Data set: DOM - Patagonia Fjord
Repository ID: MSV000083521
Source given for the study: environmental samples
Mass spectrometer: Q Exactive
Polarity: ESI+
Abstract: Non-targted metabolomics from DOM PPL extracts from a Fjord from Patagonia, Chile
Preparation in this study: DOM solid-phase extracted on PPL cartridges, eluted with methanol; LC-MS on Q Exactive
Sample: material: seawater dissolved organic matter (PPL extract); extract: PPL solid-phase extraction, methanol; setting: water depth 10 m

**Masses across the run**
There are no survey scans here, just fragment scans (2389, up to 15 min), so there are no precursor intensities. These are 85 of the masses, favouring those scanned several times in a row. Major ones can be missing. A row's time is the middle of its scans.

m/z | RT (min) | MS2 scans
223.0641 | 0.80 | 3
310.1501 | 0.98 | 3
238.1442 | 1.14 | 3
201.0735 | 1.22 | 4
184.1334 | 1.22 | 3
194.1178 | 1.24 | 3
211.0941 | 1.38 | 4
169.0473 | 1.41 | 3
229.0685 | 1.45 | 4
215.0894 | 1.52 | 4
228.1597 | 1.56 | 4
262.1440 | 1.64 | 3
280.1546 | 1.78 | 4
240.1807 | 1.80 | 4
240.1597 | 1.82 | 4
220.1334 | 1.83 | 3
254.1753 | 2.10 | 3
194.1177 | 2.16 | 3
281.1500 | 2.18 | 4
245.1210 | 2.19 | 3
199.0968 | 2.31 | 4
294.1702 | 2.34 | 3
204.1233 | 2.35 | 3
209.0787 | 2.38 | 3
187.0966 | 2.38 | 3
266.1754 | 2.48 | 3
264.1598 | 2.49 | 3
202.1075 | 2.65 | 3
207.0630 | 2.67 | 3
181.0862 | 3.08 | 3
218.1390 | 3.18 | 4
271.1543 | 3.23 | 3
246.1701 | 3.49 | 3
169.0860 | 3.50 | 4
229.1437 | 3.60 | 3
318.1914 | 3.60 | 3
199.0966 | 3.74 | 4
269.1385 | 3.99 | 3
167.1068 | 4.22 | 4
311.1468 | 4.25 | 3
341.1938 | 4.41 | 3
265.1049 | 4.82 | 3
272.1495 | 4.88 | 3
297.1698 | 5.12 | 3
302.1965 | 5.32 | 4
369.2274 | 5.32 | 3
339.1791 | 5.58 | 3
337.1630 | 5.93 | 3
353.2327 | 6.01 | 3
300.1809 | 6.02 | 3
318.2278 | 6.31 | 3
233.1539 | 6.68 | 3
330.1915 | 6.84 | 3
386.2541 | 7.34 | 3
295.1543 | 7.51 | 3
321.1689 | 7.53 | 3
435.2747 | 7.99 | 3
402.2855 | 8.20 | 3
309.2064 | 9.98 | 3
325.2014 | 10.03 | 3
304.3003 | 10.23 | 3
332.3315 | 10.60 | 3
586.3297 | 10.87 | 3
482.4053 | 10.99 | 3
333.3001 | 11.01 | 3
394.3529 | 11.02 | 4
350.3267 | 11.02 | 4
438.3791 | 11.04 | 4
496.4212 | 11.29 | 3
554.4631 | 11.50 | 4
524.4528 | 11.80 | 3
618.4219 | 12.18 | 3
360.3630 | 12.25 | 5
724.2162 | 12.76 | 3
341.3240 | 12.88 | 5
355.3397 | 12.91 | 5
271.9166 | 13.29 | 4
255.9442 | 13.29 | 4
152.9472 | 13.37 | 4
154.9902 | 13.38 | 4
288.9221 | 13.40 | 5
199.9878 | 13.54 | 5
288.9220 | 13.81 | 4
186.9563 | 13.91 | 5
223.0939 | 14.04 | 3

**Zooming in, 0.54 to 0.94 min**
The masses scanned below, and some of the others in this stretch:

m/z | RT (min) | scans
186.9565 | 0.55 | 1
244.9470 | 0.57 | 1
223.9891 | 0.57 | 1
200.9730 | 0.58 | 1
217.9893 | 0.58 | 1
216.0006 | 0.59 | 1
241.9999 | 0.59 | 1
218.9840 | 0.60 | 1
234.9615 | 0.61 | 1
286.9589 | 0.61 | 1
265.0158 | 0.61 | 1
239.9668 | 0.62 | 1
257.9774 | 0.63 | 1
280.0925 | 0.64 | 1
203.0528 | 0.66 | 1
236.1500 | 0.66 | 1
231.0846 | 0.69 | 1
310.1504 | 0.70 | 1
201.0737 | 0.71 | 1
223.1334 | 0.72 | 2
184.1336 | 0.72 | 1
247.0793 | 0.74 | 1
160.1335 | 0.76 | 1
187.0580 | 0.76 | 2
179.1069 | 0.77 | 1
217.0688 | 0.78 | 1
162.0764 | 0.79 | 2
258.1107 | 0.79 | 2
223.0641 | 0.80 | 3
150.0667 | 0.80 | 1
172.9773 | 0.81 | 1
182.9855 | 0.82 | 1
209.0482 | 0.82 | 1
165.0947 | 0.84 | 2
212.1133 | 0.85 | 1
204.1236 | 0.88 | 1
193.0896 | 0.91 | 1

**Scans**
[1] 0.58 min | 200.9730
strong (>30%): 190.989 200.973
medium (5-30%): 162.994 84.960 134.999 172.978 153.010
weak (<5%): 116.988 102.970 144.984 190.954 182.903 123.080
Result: Likely calcium adduct ion: CaC8H3NO3+. Estimated probability 0.93.

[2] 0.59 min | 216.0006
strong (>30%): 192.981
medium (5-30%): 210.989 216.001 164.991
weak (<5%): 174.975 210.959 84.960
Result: Likely inorganic or metal-containing ion. A better scan would help confirm this. Estimated probability 0.78.

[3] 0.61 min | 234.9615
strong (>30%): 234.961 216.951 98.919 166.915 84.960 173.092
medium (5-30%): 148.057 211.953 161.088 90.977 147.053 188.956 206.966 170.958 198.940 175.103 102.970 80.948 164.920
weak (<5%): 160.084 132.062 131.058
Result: Likely inorganic or metal-containing ion. Estimated probability 0.80.

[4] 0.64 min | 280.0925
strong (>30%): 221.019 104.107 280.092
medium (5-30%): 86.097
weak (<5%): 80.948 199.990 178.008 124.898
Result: C8H20NO6P, seen as [M+Na]+; assigned to Glycero-3-phosphocholine, C[N+](C)(C)CCOP(=O)([O-])OCC(O)CO. Estimated probability 0.98. Class: Glycerophospholipids.
Structure candidates for C8H20NO6P [M+Na]+, most likely first:
- Glycero-3-phosphocholine, C[N+](C)(C)CCOP(=O)([O-])OCC(O)CO (0.98)
- other (0.02)
Annotated peaks:
- 86.097 = C5H12N+
- 104.107 = C5H14NO+ choline
- 221.019 = C5H11NaO6P+ (*CCOP(=O)([O-])OCC(O)CO)
- 280.092 = C8H20NNaO6P+ precursor

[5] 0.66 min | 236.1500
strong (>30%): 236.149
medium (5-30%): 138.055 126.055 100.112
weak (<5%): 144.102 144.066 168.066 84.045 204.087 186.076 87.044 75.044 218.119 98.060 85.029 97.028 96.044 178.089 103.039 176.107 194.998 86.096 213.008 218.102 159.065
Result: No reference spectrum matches. No formula scored well. Small ions: 144.102 C7H14NO2+, 103.039 C4H7O3+, 100.112 C6H14N+, 87.044 C4H7O2+, 75.044 C3H7O2+.

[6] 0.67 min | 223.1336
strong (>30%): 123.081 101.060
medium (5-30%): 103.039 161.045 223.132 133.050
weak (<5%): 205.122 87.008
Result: Ion C13H19O3+, likely [M+H]+ of C13H18O3; structure open. A better scan would help confirm this. Estimated probability 0.71.
Annotated peaks:
- 101.060 = C5H9O2+
- 103.039 = C4H7O3+
- 205.122 = C13H17O2+ loss of H2O
- 223.132 = C13H19O3+ precursor

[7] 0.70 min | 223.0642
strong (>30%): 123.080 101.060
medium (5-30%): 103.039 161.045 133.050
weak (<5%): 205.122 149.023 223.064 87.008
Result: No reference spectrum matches. No formula scored well. Small ions: 161.045 C6H9O5+, 133.050 C5H9O4+, 103.039 C4H7O3+, 101.060 C5H9O2+.

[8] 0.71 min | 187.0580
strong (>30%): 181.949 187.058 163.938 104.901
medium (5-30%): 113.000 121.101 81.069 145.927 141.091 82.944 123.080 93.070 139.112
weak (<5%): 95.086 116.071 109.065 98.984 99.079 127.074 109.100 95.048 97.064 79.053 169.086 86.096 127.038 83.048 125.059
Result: Ion formula probably C6H12NaO5+. Much of the strong signal is not assigned to this ion.

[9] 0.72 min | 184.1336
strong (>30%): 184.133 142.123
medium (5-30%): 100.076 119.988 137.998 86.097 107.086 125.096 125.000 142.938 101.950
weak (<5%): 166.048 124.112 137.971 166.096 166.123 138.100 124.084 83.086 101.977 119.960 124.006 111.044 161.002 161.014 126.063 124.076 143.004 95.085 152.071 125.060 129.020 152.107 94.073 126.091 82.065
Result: Composition C10H18NO2+; not identified further. Estimated probability 0.99.
Annotated peaks:
- 83.086 = C6H11+
- 86.097 = C5H12N+ loss of C5H6O2
- 100.076 = C5H10NO+ loss of C5H8O
- 107.086 = C8H11+ loss of C2H7NO2
- 111.044 = C6H7O2+ loss of C4H11N
- 124.112 = C8H14N+ loss of C2H4O2
- 142.123 = C8H16NO+ loss of C2H2O
- 166.123 = C10H16NO+ loss of H2O
- 184.133 = C10H18NO2+ precursor

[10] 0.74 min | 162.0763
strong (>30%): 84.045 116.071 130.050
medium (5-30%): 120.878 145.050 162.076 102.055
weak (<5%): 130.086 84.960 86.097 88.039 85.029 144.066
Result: [M+H]+, C6H11NO4, O=C(CCC(N)C(=O)O)OC, Glutamic acid gamma methyl ester [level 2] Stereochemistry is not determined.
Annotated peaks:
- 84.045 = C4H6NO+ loss of C2H6O3
- 85.029 = C4H5O2+ loss of C2H7NO2
- 102.055 = C4H8NO2+ (*CCC(N)C(=O)O)
- 116.071 = C5H10NO2+ loss of CH2O2
- 130.050 = C5H8NO3+ loss of CH4O
- 144.066 = C6H10NO3+ loss of H2O
- 145.050 = C6H9O4+ loss of NH3
- 162.076 = C6H12NO4+ precursor

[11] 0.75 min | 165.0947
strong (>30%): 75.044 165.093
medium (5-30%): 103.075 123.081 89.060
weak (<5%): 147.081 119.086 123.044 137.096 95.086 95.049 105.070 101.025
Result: Ion formula probably C7H17O2S+. Estimated probability 0.58.
Structure candidates for C7H17O2S [M]+, most likely first:
- CCOC(OCC)[S+](C)C (in silico) (0.11)
- other (0.89)
Annotated peaks:
- 75.044 = C3H7O2+ loss of C4H10S
- 103.075 = C5H11O2+ loss of C2H6S
- 165.093 = C7H17O2S+ precursor

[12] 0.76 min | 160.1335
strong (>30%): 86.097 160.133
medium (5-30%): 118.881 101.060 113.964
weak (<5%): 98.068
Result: Ion formula probably C8H18NO2+. Estimated probability 0.84.
Annotated peaks:
- 86.097 = C5H12N+ loss of C3H6O2
- 101.060 = C5H9O2+ loss of C3H9N
- 160.133 = C8H18NO2+ precursor

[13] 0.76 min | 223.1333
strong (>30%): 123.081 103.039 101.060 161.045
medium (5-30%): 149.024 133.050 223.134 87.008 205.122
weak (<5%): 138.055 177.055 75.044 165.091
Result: Ion C13H19O3+, likely [M+H]+ of C13H18O3; structure open. Estimated probability 0.80.
Annotated peaks:
- 87.008 = C3H3O3+
- 101.060 = C5H9O2+
- 103.039 = C4H7O3+
- 205.122 = C13H17O2+ loss of H2O
- 223.134 = C13H19O3+ precursor

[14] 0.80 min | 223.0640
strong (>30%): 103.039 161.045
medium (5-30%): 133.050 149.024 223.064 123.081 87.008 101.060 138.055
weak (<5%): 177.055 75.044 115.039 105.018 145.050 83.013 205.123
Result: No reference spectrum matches. No formula scored well. Small ions: 161.045 C6H9O5+, 133.050 C5H9O4+, 103.039 C4H7O3+, 101.060 C5H9O2+, 87.008 C3H3O3+.

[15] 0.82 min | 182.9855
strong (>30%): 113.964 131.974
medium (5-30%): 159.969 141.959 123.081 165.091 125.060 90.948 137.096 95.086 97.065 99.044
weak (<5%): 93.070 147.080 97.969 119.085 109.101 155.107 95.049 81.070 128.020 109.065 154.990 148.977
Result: Likely iron adduct ion: FeC5H7N2O2+. A better scan would help confirm this. Estimated probability 0.92.

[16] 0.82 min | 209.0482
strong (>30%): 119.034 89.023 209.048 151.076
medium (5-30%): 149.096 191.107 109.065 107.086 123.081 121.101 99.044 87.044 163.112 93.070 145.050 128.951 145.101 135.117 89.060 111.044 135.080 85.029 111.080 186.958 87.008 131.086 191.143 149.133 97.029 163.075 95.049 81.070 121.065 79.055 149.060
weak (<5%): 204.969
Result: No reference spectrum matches. No formula scored well. Small ions: 145.050 C6H9O4+, 121.065 C8H9O+, 119.034 C4H7O4+, 111.080 C7H11O+, 99.044 C5H7O2+, 95.049 C6H7O+, 93.070 C7H9+, 89.060 C4H9O2+, 89.023 C3H5O3+, 87.044 C4H7O2+, 87.008 C3H3O3+, 85.029 C4H5O2+, 81.070 C6H9+, 79.055 C6H7+.

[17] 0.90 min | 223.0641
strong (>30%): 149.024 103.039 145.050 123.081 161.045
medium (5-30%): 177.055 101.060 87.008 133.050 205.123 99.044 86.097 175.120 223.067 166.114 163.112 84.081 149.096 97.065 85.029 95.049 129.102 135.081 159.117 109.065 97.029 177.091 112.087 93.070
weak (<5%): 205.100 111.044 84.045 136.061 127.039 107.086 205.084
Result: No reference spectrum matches. No formula scored well. Small ions: 161.045 C6H9O5+, 145.050 C6H9O4+, 133.050 C5H9O4+, 109.065 C7H9O+, 103.039 C4H7O3+, 101.060 C5H9O2+, 99.044 C5H7O2+, 97.065 C6H9O+, 95.049 C6H7O+, 93.070 C7H9+, 87.008 C3H3O3+, 85.029 C4H5O2+, 84.081 C5H10N+.

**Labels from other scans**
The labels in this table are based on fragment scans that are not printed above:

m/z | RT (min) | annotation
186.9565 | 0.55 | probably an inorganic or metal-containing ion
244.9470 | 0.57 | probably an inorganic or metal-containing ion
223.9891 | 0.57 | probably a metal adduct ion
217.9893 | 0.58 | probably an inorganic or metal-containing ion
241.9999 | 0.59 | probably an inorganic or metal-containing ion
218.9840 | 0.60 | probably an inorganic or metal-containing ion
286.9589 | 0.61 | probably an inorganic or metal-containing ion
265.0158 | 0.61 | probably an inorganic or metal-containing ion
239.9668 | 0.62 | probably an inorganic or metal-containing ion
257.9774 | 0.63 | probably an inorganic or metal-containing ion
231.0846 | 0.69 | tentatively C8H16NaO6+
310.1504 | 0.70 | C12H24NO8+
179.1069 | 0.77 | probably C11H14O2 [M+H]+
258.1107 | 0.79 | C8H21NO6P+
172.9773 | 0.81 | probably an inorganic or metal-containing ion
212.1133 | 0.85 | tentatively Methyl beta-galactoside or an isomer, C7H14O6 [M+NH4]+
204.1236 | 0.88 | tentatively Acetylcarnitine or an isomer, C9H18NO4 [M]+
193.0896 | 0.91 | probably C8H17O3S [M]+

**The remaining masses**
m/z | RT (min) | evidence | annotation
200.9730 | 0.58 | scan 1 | probably a calcium adduct ion
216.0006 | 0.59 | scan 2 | probably an inorganic or metal-containing ion
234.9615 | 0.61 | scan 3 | probably an inorganic or metal-containing ion
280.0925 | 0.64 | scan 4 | Glycero-3-phosphocholine, C8H20NO6P [M+Na]+
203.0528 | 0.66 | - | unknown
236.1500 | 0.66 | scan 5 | unknown
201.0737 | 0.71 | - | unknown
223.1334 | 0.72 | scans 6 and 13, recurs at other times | probably C13H18O3 [M+H]+ (perhaps background, or a peak's tail)
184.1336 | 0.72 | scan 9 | C10H18NO2+
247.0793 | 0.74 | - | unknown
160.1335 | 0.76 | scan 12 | tentatively C8H18NO2+
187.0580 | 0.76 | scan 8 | tentatively C6H12NaO5+ (the spectrum may be mixed)
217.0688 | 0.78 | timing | probably [M+Na]+ of the molecule that gives 212.1133 (tentatively Methyl beta-galactoside or an isomer)
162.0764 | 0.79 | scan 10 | putatively Glutamic acid gamma methyl ester, C6H11NO4 [M+H]+
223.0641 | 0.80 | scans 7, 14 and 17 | unknown
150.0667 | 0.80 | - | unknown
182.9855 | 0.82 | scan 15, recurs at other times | probably an iron adduct ion (perhaps background, or a peak's tail)
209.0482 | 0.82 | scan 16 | unknown
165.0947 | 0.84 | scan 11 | tentatively C7H17O2S+

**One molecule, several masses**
- At 0.85 min, 2 masses probably come from one molecule, tentatively Methyl beta-galactoside or an isomer (C7H14O6): 212.1133 [M+NH4]+ and 217.0688 [M+Na]+.